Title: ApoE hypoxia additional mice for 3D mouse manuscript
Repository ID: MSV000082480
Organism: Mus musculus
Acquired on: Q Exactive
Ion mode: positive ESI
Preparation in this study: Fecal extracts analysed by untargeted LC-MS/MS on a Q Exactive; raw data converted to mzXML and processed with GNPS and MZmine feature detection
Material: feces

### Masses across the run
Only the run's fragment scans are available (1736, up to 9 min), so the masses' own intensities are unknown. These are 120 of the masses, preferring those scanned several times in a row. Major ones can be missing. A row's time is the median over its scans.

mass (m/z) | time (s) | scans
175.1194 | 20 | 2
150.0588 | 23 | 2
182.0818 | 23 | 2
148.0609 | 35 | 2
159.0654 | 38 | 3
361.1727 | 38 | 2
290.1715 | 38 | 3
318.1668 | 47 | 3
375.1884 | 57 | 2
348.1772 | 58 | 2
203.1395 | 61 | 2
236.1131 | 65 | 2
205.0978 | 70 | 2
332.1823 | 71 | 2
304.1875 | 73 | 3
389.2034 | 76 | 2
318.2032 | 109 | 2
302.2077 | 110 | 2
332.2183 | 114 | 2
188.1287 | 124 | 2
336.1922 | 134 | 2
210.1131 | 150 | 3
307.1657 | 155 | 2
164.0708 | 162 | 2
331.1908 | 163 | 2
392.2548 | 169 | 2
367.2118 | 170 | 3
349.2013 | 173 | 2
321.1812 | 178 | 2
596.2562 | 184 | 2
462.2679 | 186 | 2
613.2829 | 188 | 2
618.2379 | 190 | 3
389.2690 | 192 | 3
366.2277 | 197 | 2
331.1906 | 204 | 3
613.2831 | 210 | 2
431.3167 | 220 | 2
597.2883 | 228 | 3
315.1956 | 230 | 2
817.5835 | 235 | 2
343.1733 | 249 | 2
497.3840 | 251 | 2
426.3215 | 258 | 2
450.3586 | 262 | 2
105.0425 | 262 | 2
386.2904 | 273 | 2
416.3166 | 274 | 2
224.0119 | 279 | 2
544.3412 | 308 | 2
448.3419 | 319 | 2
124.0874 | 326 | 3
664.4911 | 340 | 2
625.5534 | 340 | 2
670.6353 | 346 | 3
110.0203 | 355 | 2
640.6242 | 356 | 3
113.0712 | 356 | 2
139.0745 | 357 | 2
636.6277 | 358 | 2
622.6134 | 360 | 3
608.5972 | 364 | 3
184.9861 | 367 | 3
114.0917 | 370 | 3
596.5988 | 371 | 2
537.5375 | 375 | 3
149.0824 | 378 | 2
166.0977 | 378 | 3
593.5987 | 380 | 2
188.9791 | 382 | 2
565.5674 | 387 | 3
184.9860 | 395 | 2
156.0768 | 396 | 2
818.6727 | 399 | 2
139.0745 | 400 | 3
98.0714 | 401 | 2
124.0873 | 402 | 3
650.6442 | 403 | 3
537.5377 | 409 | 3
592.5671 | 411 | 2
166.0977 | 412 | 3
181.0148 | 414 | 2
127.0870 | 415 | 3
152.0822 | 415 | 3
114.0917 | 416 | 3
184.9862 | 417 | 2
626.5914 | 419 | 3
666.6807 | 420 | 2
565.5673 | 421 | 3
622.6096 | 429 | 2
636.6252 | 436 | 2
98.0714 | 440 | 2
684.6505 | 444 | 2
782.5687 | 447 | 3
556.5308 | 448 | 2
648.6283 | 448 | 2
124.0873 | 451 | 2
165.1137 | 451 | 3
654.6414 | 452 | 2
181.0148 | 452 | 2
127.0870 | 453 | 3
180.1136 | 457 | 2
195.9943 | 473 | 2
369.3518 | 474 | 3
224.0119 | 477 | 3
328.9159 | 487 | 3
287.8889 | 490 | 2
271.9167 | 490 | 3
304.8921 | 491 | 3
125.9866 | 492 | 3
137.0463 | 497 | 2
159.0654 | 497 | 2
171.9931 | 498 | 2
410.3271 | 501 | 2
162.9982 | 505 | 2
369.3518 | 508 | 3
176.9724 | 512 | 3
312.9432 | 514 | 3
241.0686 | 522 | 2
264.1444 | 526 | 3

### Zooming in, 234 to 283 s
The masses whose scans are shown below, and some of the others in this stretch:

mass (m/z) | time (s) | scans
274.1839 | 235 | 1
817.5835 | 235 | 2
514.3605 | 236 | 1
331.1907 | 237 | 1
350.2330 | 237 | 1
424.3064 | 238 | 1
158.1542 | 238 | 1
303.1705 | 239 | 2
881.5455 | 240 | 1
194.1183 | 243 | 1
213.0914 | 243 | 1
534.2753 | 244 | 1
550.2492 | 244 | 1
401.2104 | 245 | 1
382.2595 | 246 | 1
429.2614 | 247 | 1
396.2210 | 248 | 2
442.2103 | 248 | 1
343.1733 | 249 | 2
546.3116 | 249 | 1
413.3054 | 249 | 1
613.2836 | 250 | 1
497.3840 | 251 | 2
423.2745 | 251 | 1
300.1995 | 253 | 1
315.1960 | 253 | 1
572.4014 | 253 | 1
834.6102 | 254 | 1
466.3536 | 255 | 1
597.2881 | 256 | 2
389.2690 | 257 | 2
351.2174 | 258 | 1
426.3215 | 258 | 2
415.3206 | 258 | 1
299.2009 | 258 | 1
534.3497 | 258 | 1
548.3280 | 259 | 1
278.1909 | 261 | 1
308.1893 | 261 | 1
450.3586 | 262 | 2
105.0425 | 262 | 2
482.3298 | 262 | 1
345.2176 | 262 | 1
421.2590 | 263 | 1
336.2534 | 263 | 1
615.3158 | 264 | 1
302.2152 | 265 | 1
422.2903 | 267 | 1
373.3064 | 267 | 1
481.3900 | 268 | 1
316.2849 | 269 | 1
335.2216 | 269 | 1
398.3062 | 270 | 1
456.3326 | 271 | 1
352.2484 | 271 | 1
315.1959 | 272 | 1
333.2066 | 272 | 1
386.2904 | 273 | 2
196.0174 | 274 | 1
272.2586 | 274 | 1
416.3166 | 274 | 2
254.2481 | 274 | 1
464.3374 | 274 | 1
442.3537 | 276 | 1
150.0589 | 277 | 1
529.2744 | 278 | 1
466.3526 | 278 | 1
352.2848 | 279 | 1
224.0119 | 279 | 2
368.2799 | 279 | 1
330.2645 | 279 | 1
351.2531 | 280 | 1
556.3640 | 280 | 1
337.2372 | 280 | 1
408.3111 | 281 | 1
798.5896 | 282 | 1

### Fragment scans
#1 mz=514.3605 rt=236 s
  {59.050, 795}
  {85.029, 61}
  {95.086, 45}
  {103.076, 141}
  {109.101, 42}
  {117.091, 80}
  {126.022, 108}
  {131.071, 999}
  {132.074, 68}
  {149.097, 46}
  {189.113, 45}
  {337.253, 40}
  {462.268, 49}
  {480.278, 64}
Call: Best ion formula, uncertain: C24H52NO10+. (p = 0.59).
Peak assignments: 189.113 C9H17O4+; 149.097 C10H13O+; 131.071 C6H11O3+; 117.091 C6H13O2+; 109.101 C8H13+; 103.076 C5H11O2+; 95.086 C7H11+; 85.029 C4H5O2+; 59.050 C3H7O+

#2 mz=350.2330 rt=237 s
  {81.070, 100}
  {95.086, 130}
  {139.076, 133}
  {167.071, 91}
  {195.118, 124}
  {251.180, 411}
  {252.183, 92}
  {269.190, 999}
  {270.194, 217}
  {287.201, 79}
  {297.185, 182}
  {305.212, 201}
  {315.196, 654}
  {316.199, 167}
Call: Tentatively CC(C)(O)c1ccc2c(c1)C(O)CC1C(C)(C(=O)O)CCCC21C or a related isomer (C20H28O4, [M+NH4]+). (p = 0.63).
Structure candidates for C20H28O4 [M+NH4]+, most likely first: 0.27 CC(C)(O)c1ccc2c(c1)C(O)CC1C(C)(C(=O)O)CCCC21C; 0.12 CC(CO)c1ccc2c(c1)C(O)CC1C(C)(C(=O)O)CCCC21C; 0.05 1beta,7beta-Dihydroxydehydroabietic acid, CC(C)c1ccc2c(c1)C(O)CC1C(C)(C(=O)O)CCC(O)C21C; 0.03 CC(C)(O)c1ccc2c(c1)CCC1C(C)(C(=O)O)CCC(O)C21C; 0.03 CC(O)(CO)c1ccc2c(c1)CCC1C(C)(C(=O)O)CCCC21C; 0.50 not listed
Peak assignments: 315.196 C20H27O3+ (loss of H2O + NH3); 305.212 C19H29O3+ (loss of CH3NO); 297.185 C20H25O2+ (loss of 2 H2O + NH3); 287.201 C19H27O2+ (loss of CH5NO2); 269.190 C19H25O+; 251.180 C19H23+; 167.071 C9H11O3+; 139.076 C8H11O2+; 95.086 C7H11+; 81.070 C6H9+

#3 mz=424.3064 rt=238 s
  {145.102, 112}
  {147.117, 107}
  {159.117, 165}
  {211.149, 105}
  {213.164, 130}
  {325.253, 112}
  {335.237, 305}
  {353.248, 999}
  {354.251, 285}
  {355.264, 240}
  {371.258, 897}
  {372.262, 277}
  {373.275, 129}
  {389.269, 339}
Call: [M+NH4]+ of C24H38O5; probably 3-alpha-7-beta-12-keto, CC(CCC(=O)O)C1CCC2C3C(O)CC4CC(O)CCC4(C)C3CC(=O)C12C or a near isomer. (p = 0.84). Likely class: Steroids and steroid derivatives.
Structure candidates for C24H38O5 [M+NH4]+, most likely first: 0.46 3-alpha-7-beta-12-keto, CC(CCC(=O)O)C1CCC2C3C(O)CC4CC(O)CCC4(C)C3CC(=O)C12C; 0.05 CC(CCC(=O)O)C1CCC2C3C(=O)C(O)C4CC(O)CCC4(C)C3CCC12C; 0.04 3alpha,12beta-Dihydroxy-11-oxo-5beta-cholan-24-oic Acid, CC(CCC(=O)O)C1CCC2C3CCC4CC(O)CCC4(C)C3C(=O)C(O)C12C; 0.03 CC(CCC(=O)O)C1CCC2C3OC(=O)CC4CC(O)CCC4(C)C3CCC12C; 0.03 CC(CCC(=O)O)C1CC(=O)C2C3CCC4CC(O)CCC4(C)C3CC(O)C12C; 0.39 not listed
Peak assignments: 389.269 C24H37O4+ (loss of H2O + NH3); 371.258 C24H35O3+ (loss of 2 H2O + NH3); 353.248 C24H33O2+; 335.237 C24H31O+; 325.253 C23H33O+; 213.164 C16H21+; 211.149 C16H19+; 159.117 C12H15+; 147.117 C11H15+; 145.102 C11H13+

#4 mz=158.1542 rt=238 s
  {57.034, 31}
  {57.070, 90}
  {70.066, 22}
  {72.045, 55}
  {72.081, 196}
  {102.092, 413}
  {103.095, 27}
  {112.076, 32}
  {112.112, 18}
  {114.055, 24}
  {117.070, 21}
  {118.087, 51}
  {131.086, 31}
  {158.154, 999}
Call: C9H20NO+; most likely C9H19NO as [M+H]+. No structure assigned. (p = 0.84).
Structure candidates for C9H19NO [M+H]+, most likely first: 0.10 N,N-dibutylformamide, CCCCN(C=O)CCCC; 0.90 not listed
Peak assignments: 158.154 C9H20NO+ (precursor); 112.112 C7H14N+ (loss of C2H6O); 102.092 C5H12NO+ (loss of C4H8); 72.081 C4H10N+ (loss of C5H10O); 72.045 C3H6NO+ (loss of C6H14); 70.066 C4H8N+ (loss of C5H12O); 57.070 C4H9+; 57.034 C3H5O+

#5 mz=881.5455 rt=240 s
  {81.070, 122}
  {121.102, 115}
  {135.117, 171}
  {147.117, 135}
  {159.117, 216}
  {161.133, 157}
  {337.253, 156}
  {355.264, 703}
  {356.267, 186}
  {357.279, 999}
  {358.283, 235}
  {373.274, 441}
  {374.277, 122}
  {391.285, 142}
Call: Fragments with one fitting formula: 161.133 C12H17+, 159.117 C12H15+, 147.117 C11H15+, 135.117 C10H15+, 121.102 C9H13+, 81.070 C6H9+.

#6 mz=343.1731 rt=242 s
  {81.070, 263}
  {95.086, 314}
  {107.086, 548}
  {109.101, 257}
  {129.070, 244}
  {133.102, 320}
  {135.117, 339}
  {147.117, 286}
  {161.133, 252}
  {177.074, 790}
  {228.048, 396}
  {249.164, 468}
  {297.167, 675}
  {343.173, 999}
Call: Best ion formula, uncertain: C15H28NaO7+. Another ion of the same compound would help confirm this. (p = 0.54).
Peak assignments: 343.173 C15H28NaO7+ (precursor); 297.167 C14H26NaO5+ (loss of CH2O2); 161.133 C12H17+; 147.117 C11H15+; 135.117 C10H15+; 133.102 C10H13+; 129.070 C10H9+; 109.101 C8H13+; 107.086 C8H11+; 95.086 C7H11+; 81.070 C6H9+

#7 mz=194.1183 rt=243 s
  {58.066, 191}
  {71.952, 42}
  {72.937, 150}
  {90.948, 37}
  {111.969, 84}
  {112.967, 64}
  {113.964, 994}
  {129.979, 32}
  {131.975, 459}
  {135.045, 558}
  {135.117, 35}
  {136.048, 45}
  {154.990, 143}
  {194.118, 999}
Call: Best ion formula, uncertain: C11H16NO2+.

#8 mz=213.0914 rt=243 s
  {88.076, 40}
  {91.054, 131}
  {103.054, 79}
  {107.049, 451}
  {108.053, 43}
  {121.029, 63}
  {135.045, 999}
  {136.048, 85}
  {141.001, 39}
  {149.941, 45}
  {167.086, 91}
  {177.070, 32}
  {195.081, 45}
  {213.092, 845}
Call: [M+H]+ of C14H12O2; best candidate, uncertain: Pinosylvin, Oc1cc(O)cc(C=Cc2ccccc2)c1. (p = 0.61).
Structure candidates for C14H12O2 [M+H]+, most likely first: 0.61 Pinosylvin, Oc1cc(O)cc(C=Cc2ccccc2)c1; 0.04 2-phenyl-2,3-dihydro-1-benzofuran-4-ol, Oc1cccc2c1CC(c1ccccc1)O2; 0.35 not listed
Peak assignments: 213.092 C14H13O2+ (precursor); 195.081 C14H11O+ (loss of H2O); 167.086 C13H11+ (loss of CH2O2); 135.045 C8H7O2+ (loss of C6H6); 121.029 C7H5O2+ (loss of C7H8); 107.049 C7H7O+; 103.054 C8H7+; 91.054 C7H7+

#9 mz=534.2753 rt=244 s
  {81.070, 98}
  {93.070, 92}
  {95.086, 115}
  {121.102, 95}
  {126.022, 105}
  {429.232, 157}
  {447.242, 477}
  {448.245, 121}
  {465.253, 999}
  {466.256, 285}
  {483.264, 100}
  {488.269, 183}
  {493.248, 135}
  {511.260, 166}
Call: Tentative formulas, best first: C25H44NO9S+, score 0.20. Losses from the precursor: CH2O2 to 488.269. Fragments with one fitting formula: 121.102 C9H13+, 95.086 C7H11+, 93.070 C7H9+, 81.070 C6H9+.

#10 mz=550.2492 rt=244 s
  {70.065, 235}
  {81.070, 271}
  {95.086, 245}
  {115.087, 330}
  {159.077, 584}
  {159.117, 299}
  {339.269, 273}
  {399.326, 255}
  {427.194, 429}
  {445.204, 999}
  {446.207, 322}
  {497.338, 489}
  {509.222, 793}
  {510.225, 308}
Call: Fragments with one fitting formula: 159.117 C12H15+, 159.077 C6H11N2O3+, 115.087 C5H11N2O+, 95.086 C7H11+, 81.070 C6H9+, 70.065 C4H8N+.

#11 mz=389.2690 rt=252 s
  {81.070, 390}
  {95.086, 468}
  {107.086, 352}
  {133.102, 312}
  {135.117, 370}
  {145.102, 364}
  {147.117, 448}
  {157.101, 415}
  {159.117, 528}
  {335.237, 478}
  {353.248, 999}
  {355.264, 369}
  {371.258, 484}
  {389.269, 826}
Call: The ion is C24H37O4+. (p = 1.00). Likely class: Steroids and steroid derivatives.
Peak assignments: 389.269 C24H37O4+ (precursor); 371.258 C24H35O3+ (loss of H2O); 353.248 C24H33O2+ (loss of 2 H2O); 335.237 C24H31O+ (loss of 3 H2O); 159.117 C12H15+; 157.101 C12H13+; 147.117 C11H15+; 145.102 C11H13+; 135.117 C10H15+; 133.102 C10H13+; 107.086 C8H11+; 95.086 C7H11+; 81.070 C6H9+

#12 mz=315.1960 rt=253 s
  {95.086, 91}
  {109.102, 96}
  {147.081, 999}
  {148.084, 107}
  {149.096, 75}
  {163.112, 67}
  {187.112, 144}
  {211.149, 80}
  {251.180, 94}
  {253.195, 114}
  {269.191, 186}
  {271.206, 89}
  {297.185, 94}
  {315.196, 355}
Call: The ion is C20H27O3+. (p = 1.00).
Peak assignments: 315.196 C20H27O3+ (precursor); 297.185 C20H25O2+ (loss of H2O); 271.206 C19H27O+ (loss of CO2); 269.191 C19H25O+ (loss of CH2O2); 253.195 C19H25+ (loss of CH2O3); 251.180 C19H23+ (loss of CH2O2 + H2O); 211.149 C16H19+; 187.112 C13H15O+; 163.112 C11H15O+; 149.096 C10H13O+; 147.081 C10H11O+; 109.102 C8H13+; 95.086 C7H11+

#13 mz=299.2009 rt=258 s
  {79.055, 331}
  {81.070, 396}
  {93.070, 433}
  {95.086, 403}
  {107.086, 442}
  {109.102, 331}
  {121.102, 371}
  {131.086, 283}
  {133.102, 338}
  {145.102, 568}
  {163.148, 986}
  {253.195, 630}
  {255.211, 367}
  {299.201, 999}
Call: The ion is C20H27O2+. (p = 1.00).
Peak assignments: 299.201 C20H27O2+ (precursor); 255.211 C19H27+ (loss of CO2); 253.195 C19H25+ (loss of CH2O2); 163.148 C12H19+; 145.102 C11H13+; 133.102 C10H13+; 131.086 C10H11+; 121.102 C9H13+; 109.102 C8H13+; 107.086 C8H11+; 95.086 C7H11+; 93.070 C7H9+; 81.070 C6H9+; 79.055 C6H7+

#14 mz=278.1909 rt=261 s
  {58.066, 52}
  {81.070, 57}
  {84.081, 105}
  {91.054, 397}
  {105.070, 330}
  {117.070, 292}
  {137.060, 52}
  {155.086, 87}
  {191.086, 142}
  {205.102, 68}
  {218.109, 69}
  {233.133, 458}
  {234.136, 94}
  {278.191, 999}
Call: [M+H]+ of Amitriptyline (C20H23N); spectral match. c1cccc2c1C(=CCCN(C)C)c1ccccc1CC2.
Peak assignments: 278.191 C20H24N+ (precursor); 233.133 C18H17+ (loss of C2H7N); 218.109 C17H14+•; 205.102 C16H13+ from *C=C1c2ccccc2CCc2ccccc21; 191.086 C15H11+ (loss of C5H13N); 155.086 C12H11+; 117.070 C9H9+; 105.070 C8H9+; 91.054 C7H7+ benzyl/tropylium; 84.081 C5H10N+; 58.066 C3H8N+ dimethyliminium

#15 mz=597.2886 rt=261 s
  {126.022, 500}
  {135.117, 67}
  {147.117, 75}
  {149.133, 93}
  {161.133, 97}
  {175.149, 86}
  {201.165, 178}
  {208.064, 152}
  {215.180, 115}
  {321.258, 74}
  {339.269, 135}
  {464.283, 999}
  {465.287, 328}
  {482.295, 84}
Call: Taurochenodeoxycholic acid 3-sulfate, CC(CCC(=O)NCCS(=O)(=O)O)C1CCC2C3C(O)CC4CC(OS(=O)(=O)O)CCC4(C)C3CCC12C or a close isomer (C26H45NO9S2, [M+NH4]+). (p = 0.91). Likely class: Steroids and steroid derivatives.
Structure candidates for C26H45NO9S2 [M+NH4]+, most likely first: 0.38 Taurochenodeoxycholic acid 3-sulfate, CC(CCC(=O)NCCS(=O)(=O)O)C1CCC2C3C(O)CC4CC(OS(=O)(=O)O)CCC4(C)C3CCC12C; 0.12 Taurochenodeoxycholic acid 7-sulfate, CC(CCC(=O)NCCS(=O)(=O)O)C1CCC2C3C(OS(=O)(=O)O)CC4CC(O)CCC4(C)C3CCC12C; 0.09 taurodeoxycholic acid 3-sulfate, CC(CCC(=O)NCCS(=O)(=O)O)C1CCC2C3CCC4CC(OS(=O)(=O)O)CCC4(C)C3CC(O)C12C; 0.41 not listed
Peak assignments: 339.269 C24H35O+; 215.180 C16H23+; 208.064 C7H14NO4S+; 201.165 C15H21+; 175.149 C13H19+; 161.133 C12H17+; 149.133 C11H17+; 147.117 C11H15+; 135.117 C10H15+; 126.022 C2H8NO3S+

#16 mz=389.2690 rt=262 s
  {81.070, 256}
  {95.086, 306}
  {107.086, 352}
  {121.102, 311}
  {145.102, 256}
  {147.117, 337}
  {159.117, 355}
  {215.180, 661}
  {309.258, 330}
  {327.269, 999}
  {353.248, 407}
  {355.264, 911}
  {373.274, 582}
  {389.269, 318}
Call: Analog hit: methyl (3alpha)-3-hydroxy-12-oxocholan-24-oate | COC(=O)CCC(C)C1CCC2C3CCC4CC(O)CCC4(C)C3CC(=O)C12C | [M+H]+ | delta -16.0313 | -CH4. 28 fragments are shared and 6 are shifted. So [M+H]+ of C24H36O4. Treat the relationship as a lead only.
Peak assignments: 389.269 C24H37O4+ (precursor); 353.248 C24H33O2+ (loss of 2 H2O); 327.269 C23H35O+ (loss of CH2O3); 309.258 C23H33+ (loss of CH4O4); 215.180 C16H23+; 159.117 C12H15+; 147.117 C11H15+; 145.102 C11H13+; 121.102 C9H13+; 107.086 C8H11+; 95.086 C7H11+; 81.070 C6H9+

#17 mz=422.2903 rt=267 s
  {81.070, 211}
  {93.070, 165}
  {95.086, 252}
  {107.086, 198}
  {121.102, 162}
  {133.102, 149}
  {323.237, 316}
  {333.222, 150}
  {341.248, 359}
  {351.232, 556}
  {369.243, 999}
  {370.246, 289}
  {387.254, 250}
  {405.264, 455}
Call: C24H40NO5+; most likely C24H36O5 as [M+NH4]+. No structure assigned. (p = 0.95). Likely class: Steroids and steroid derivatives.
Peak assignments: 405.264 C24H37O5+ (loss of NH3); 387.254 C24H35O4+ (loss of H2O + NH3); 369.243 C24H33O3+ (loss of 2 H2O + NH3); 351.232 C24H31O2+; 341.248 C23H33O2+; 333.222 C24H29O+; 323.237 C23H31O+; 133.102 C10H13+; 121.102 C9H13+; 107.086 C8H11+; 95.086 C7H11+; 93.070 C7H9+; 81.070 C6H9+

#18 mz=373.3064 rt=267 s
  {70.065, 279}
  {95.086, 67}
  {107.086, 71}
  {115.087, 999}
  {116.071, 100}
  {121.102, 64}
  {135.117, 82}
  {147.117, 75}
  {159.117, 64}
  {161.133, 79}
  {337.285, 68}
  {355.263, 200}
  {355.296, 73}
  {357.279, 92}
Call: C20H41N2O4+; most likely C20H40N2O4 as [M+H]+. No structure assigned. (p = 0.99). Likely class: Carboxylic acids and derivatives.
Peak assignments: 355.296 C20H39N2O3+ (loss of H2O); 337.285 C20H37N2O2+ (loss of 2 H2O); 161.133 C12H17+; 159.117 C12H15+; 147.117 C11H15+; 135.117 C10H15+; 121.102 C9H13+; 116.071 C5H10NO2+; 115.087 C5H11N2O+; 107.086 C8H11+; 95.086 C7H11+; 70.065 C4H8N+

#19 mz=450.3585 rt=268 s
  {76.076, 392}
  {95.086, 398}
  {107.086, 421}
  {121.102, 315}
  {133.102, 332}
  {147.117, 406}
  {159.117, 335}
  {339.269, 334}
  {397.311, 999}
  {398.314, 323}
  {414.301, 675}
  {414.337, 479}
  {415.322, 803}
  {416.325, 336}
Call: The ion is C27H48NO4+. (p = 1.00). Likely class: Steroids and steroid derivatives.
Peak assignments: 415.322 C27H43O3+ (loss of H2O + NH3); 414.337 C27H44NO2+ (loss of 2 H2O); 397.311 C27H41O2+ (loss of 2 H2O + NH3); 339.269 C24H35O+; 159.117 C12H15+; 147.117 C11H15+; 133.102 C10H13+; 121.102 C9H13+; 107.086 C8H11+; 95.086 C7H11+; 76.076 C3H10NO+

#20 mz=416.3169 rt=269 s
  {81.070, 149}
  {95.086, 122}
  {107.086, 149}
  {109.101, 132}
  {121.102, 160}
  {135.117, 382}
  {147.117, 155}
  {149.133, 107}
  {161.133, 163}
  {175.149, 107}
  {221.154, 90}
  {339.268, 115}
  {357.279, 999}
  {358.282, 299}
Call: The ion is C26H42NO3+. (p = 0.96). Likely class: Steroids and steroid derivatives.
Peak assignments: 357.279 C24H37O2+ (loss of C2H5NO); 339.268 C24H35O+ (loss of C2H7NO2); 221.154 C14H21O2+; 175.149 C13H19+; 161.133 C12H17+; 149.133 C11H17+; 147.117 C11H15+; 135.117 C10H15+; 121.102 C9H13+; 109.101 C8H13+; 107.086 C8H11+; 95.086 C7H11+; 81.070 C6H9+

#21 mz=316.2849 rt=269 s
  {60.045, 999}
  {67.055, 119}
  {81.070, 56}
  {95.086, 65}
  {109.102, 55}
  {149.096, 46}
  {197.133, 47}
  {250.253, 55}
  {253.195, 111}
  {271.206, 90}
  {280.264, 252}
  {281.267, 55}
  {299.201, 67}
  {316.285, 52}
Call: C18H38NO3+; most likely C18H37NO3 as [M+H]+. No structure assigned. (p = 0.98).
Peak assignments: 316.285 C18H38NO3+ (precursor); 280.264 C18H34NO+ (loss of 2 H2O); 250.253 C17H32N+; 149.096 C10H13O+; 109.102 C8H13+; 95.086 C7H11+; 81.070 C6H9+; 67.055 C5H7+; 60.045 C2H6NO+

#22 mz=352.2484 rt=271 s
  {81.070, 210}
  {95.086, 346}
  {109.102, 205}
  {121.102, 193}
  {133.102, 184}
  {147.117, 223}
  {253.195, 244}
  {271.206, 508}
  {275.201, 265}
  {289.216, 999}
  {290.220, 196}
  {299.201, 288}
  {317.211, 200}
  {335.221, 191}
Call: C20H34NO4+; most likely C20H30O4 as [M+NH4]+. No structure assigned. (p = 0.95).
Peak assignments: 335.221 C20H31O4+ (loss of NH3); 317.211 C20H29O3+ (loss of H2O + NH3); 299.201 C20H27O2+ (loss of 2 H2O + NH3); 289.216 C19H29O2+ (loss of CH5NO2); 275.201 C18H27O2+ (loss of C2H7NO2); 271.206 C19H27O+; 253.195 C19H25+; 147.117 C11H15+; 133.102 C10H13+; 121.102 C9H13+; 109.102 C8H13+; 95.086 C7H11+; 81.070 C6H9+

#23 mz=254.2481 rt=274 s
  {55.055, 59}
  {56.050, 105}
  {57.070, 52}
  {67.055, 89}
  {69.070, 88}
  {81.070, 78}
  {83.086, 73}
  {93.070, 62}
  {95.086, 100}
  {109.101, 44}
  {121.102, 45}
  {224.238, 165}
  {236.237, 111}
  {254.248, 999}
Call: The ion is C16H32NO+. (p = 1.00).
Peak assignments: 254.248 C16H32NO+ (precursor); 236.237 C16H30N+ (loss of H2O); 224.238 C15H30N+ (loss of CH2O); 121.102 C9H13+; 109.101 C8H13+; 95.086 C7H11+; 93.070 C7H9+; 83.086 C6H11+; 81.070 C6H9+; 69.070 C5H9+; 67.055 C5H7+; 57.070 C4H9+; 56.050 C3H6N+; 55.055 C4H7+

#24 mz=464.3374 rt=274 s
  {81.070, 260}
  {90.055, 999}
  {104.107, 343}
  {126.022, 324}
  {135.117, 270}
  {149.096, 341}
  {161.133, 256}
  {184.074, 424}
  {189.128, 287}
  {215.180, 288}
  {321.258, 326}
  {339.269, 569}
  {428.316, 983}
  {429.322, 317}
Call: Alanine conjugated chenodeoxycholic acid, C27H45NO5, [M+H]+, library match (level 2). SMILES CC(NC(=O)CCC(C)C1CCC2C3C(O)CC4CC(O)CCC4(C)C3CCC12C)C(=O)O.
Peak assignments: 428.316 C27H42NO3+ (loss of 2 H2O); 339.269 C24H35O+; 321.258 C24H33+; 215.180 C16H23+; 189.128 C13H17O+; 161.133 C12H17+; 149.096 C10H13O+; 135.117 C10H15+; 104.107 C5H14NO+; 90.055 C3H8NO2+; 81.070 C6H9+

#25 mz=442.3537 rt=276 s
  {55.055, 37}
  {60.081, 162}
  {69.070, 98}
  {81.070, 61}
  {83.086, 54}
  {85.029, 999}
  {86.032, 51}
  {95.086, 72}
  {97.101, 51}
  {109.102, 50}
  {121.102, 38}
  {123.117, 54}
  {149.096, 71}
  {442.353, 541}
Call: Lipid: CAR 18:1;O (C25H47NO5, [M+H]+).
Peak assignments: 442.353 C25H48NO5+ (precursor); 149.096 C10H13O+; 123.117 C9H15+; 109.102 C8H13+; 97.101 C7H13+; 95.086 C7H11+; 85.029 C4H5O2+; 83.086 C6H11+; 81.070 C6H9+; 69.070 C5H9+; 60.081 C3H10N+

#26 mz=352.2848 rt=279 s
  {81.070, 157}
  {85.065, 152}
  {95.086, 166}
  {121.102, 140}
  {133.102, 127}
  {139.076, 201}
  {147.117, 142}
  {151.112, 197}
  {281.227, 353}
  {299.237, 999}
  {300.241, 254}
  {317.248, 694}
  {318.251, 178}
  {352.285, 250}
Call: C21H38NO3+; most likely C21H34O3 as [M+NH4]+. No structure assigned. (p = 0.92). Likely class: Steroids and steroid derivatives.
Structure candidates for C21H34O3 [M+NH4]+, most likely first: 0.14 5alpha-pregnan-3alpha,11beta-diol-20-one, CC(=O)C1CCC2C3CCC4CC(O)CCC4(C)C3C(O)CC12C; 0.10 CC(=O)C1CCC2C3CC(O)C4CC(O)CCC4(C)C3CCC12C; 0.04 3alpha,12alpha-Dihydroxy-5beta-pregnan-20-one, CC(=O)C1CCC2C3CCC4CC(O)CCC4(C)C3CC(O)C12C; 0.04 CC(=O)C1(O)CCC2C3CCC4CC(O)CCC4(C)C3CCC21C; 0.68 not listed
Peak assignments: 352.285 C21H38NO3+ (precursor); 317.248 C21H33O2+ (loss of H2O + NH3); 299.237 C21H31O+ (loss of 2 H2O + NH3); 281.227 C21H29+; 151.112 C10H15O+; 147.117 C11H15+; 139.076 C8H11O2+; 133.102 C10H13+; 121.102 C9H13+; 95.086 C7H11+; 85.065 C5H9O+; 81.070 C6H9+

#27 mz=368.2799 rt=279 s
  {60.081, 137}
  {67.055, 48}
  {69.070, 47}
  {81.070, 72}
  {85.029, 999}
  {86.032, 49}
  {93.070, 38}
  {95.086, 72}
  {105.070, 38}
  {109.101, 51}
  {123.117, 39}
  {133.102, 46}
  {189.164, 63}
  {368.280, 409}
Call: The ion is C21H38NO4+. (p = 1.00).
Peak assignments: 368.280 C21H38NO4+ (precursor); 189.164 C14H21+; 133.102 C10H13+; 109.101 C8H13+; 95.086 C7H11+; 85.029 C4H5O2+; 81.070 C6H9+; 69.070 C5H9+; 67.055 C5H7+; 60.081 C3H10N+

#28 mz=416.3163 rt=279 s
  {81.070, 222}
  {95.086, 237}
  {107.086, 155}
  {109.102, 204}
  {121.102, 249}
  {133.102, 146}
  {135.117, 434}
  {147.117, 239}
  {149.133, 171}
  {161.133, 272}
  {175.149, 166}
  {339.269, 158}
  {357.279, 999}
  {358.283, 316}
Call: The ion is C26H42NO3+. (p = 0.96).
Peak assignments: 357.279 C24H37O2+ (loss of C2H5NO); 339.269 C24H35O+ (loss of C2H7NO2); 175.149 C13H19+; 161.133 C12H17+; 149.133 C11H17+; 147.117 C11H15+; 135.117 C10H15+; 133.102 C10H13+; 121.102 C9H13+; 109.102 C8H13+; 107.086 C8H11+; 95.086 C7H11+; 81.070 C6H9+

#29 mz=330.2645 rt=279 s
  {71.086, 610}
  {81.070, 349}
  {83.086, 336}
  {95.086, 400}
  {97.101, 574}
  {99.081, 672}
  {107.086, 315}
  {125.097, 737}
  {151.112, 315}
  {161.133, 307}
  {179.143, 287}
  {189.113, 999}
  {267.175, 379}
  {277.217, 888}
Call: C18H36NO4+; most likely C18H32O4 as [M+NH4]+. No structure assigned. (p = 0.96). Likely class: Fatty Acyls.
Peak assignments: 277.217 C18H29O2+ (loss of 2 H2O + NH3); 189.113 C9H17O4+; 179.143 C12H19O+; 161.133 C12H17+; 151.112 C10H15O+; 125.097 C8H13O+; 107.086 C8H11+; 99.081 C6H11O+; 97.101 C7H13+; 95.086 C7H11+; 83.086 C6H11+; 81.070 C6H9+; 71.086 C5H11+

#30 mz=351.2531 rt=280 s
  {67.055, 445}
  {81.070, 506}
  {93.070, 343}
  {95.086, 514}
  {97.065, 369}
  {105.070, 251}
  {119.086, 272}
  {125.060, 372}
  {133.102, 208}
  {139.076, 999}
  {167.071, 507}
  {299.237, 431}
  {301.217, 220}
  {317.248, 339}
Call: The ion is C21H35O4+. (p = 1.00).
Peak assignments: 301.217 C20H29O2+; 167.071 C9H11O3+; 139.076 C8H11O2+; 133.102 C10H13+; 125.060 C7H9O2+; 119.086 C9H11+; 105.070 C8H9+; 97.065 C6H9O+; 95.086 C7H11+; 93.070 C7H9+; 81.070 C6H9+; 67.055 C5H7+

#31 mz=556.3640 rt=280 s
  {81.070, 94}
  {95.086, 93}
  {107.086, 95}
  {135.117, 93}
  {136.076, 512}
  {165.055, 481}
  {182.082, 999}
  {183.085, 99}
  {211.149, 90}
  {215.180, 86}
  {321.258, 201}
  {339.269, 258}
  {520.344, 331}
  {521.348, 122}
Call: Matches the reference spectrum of Tyr-DCA. Formula C33H49NO6, ion [M+H]+, structure CC(CCC(=O)NC(Cc1ccc(O)cc1)C(=O)O)C1CCC2C3CCC4CC(O)CCC4(C)C3CC(O)C12C. The spectrum does not separate it from Tyr-HDCA (CC(CCC(=O)NC(Cc1ccc(O)cc1)C(=O)O)C1CCC2C3CC(O)C4CC(O)CCC4(C)C3CCC12C).
Peak assignments: 520.344 C33H46NO4+ (loss of 2 H2O); 339.269 C24H35O+; 321.258 C24H33+; 215.180 C16H23+; 211.149 C16H19+; 182.082 C9H12NO3+; 165.055 C9H9O3+; 136.076 C8H10NO+; 135.117 C10H15+; 107.086 C8H11+; 95.086 C7H11+; 81.070 C6H9+

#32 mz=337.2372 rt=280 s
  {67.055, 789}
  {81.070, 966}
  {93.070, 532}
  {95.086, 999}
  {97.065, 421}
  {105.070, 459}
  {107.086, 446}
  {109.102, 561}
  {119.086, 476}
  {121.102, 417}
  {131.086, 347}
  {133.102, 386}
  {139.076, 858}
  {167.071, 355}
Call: The ion is C20H33O4+. (p = 1.00).
Peak assignments: 167.071 C9H11O3+; 139.076 C8H11O2+; 133.102 C10H13+; 131.086 C10H11+; 121.102 C9H13+; 119.086 C9H11+; 109.102 C8H13+; 107.086 C8H11+; 105.070 C8H9+; 97.065 C6H9O+; 95.086 C7H11+; 93.070 C7H9+; 81.070 C6H9+; 67.055 C5H7+

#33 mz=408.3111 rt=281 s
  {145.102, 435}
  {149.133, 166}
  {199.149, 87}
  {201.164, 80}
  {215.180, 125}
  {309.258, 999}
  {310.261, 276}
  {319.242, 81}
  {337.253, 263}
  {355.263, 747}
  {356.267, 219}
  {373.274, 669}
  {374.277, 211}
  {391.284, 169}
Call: C24H38O4, [M+NH4]+: 12-Ketolithocholic acid or an isomer (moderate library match). CC(CCC(=O)O)C1CCC2C3CCC4CC(O)CCC4(C)C3CC(=O)C12C.
Peak assignments: 391.284 C24H39O4+ (loss of NH3); 373.274 C24H37O3+ (loss of H2O + NH3); 355.263 C24H35O2+ (loss of 2 H2O + NH3); 337.253 C24H33O+; 309.258 C23H33+; 215.180 C16H23+; 201.164 C15H21+; 199.149 C15H19+; 149.133 C11H17+; 145.102 C11H13+

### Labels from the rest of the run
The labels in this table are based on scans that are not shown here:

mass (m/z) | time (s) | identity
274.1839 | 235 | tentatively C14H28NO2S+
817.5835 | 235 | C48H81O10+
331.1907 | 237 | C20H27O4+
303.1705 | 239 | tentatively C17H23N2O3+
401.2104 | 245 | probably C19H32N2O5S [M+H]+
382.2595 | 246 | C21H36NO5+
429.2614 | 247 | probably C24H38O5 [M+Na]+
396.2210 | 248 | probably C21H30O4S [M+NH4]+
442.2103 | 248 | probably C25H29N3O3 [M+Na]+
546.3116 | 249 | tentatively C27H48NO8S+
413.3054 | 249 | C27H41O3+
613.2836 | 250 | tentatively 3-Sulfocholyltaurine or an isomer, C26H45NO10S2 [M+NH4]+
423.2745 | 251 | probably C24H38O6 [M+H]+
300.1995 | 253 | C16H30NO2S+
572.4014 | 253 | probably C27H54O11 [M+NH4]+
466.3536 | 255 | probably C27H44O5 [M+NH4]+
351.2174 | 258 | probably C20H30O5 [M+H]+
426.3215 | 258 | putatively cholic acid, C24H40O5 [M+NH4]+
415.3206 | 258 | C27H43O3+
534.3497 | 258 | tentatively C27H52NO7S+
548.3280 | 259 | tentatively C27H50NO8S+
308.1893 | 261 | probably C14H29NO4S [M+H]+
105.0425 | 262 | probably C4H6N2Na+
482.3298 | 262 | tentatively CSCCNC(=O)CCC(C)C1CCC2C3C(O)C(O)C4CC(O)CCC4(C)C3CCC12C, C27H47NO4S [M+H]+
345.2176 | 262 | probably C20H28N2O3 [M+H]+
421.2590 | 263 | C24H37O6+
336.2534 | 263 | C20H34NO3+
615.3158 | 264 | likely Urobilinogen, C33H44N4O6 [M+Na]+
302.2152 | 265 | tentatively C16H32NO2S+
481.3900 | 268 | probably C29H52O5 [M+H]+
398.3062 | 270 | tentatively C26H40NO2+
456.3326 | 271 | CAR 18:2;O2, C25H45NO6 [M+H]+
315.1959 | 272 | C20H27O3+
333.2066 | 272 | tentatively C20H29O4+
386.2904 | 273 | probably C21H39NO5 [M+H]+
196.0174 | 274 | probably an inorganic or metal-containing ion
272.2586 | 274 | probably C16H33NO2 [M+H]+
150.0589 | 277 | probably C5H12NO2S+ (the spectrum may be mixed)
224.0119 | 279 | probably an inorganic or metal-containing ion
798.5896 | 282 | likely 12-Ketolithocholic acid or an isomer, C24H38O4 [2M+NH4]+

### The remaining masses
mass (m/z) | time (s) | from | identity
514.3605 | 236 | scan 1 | tentatively C24H52NO10+
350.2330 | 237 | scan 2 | tentatively CC(C)(O)c1ccc2c(c1)C(O)CC1C(C)(C(=O)O)CCCC21C or an isomer, C20H28O4 [M+NH4]+
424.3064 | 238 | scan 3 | likely 3-alpha-7-beta-12-keto or an isomer, C24H38O5 [M+NH4]+
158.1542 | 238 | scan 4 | probably C9H19NO [M+H]+
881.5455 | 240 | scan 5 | not assigned
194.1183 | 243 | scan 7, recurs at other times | tentatively C11H16NO2+ (perhaps background, or a peak's tail)
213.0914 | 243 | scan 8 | tentatively Pinosylvin, C14H12O2 [M+H]+
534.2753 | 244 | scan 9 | not assigned
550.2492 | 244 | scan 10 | not assigned
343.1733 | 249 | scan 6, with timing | tentatively C15H28NaO7+, though it may just be [M+H-2H2O]+ of the molecule that gives 396.2210 (C21H30O4S)
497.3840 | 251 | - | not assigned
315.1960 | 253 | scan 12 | C20H27O3+
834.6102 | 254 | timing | probably [2M+NH4]+ of the molecule that gives 426.3215 (putatively cholic acid)
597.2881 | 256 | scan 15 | Taurochenodeoxycholic acid 3-sulfate or an isomer, C26H45NO9S2 [M+NH4]+
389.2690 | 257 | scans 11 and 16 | probably C24H36O4 [M+H]+
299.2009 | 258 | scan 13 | C20H27O2+
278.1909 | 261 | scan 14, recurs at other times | putatively Amitriptyline, C20H23N [M+H]+ (perhaps background, or a peak's tail)
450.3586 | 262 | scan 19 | C27H48NO4+
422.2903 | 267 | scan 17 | probably C24H36O5 [M+NH4]+
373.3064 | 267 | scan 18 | probably C20H40N2O4 [M+H]+
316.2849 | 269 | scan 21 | probably C18H37NO3 [M+H]+
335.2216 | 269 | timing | probably [M+H]+ of the molecule that gives 352.2484 (C20H30O4)
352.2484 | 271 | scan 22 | probably C20H30O4 [M+NH4]+
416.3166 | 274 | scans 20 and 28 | C26H42NO3+
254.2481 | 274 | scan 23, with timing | probably [M+H-H2O]+ of the molecule that gives 272.2586 (C16H33NO2)
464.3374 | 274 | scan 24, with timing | putatively Alanine conjugated chenodeoxycholic acid, C27H45NO5 [M+H]+, though it may just be [M+Na]+ of the molecule that gives 442.3537 (CAR 18:1;O)
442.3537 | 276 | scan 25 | CAR 18:1;O, C25H47NO5 [M+H]+
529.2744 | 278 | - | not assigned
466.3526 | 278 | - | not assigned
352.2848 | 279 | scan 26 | probably C21H34O3 [M+NH4]+
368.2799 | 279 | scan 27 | C21H38NO4+
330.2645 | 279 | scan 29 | probably C18H32O4 [M+NH4]+
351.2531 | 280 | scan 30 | C21H35O4+
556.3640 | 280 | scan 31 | putatively Tyr-DCA or an isomer, C33H49NO6 [M+H]+
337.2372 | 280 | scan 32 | C20H33O4+
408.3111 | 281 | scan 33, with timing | probably [M+NH4]+ of the molecule that gives 798.5896 (likely 12-Ketolithocholic acid or an isomer)

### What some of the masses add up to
- At 258 s, 2 masses probably come from one molecule, putatively cholic acid (C24H40O5): 426.3215 [M+NH4]+ and 834.6102 [2M+NH4]+.
- At 271 s, 2 masses probably come from one molecule, C20H30O4: 352.2484 [M+NH4]+ and 335.2216 [M+H]+.
- At 274 s, 2 masses probably come from one molecule, C16H33NO2: 272.2586 [M+H]+ and 254.2481 [M+H-H2O]+.
- At 282 s, 2 masses probably come from one molecule, likely 12-Ketolithocholic acid or an isomer (C24H38O4): 798.5896 [2M+NH4]+ and 408.3111 [M+NH4]+.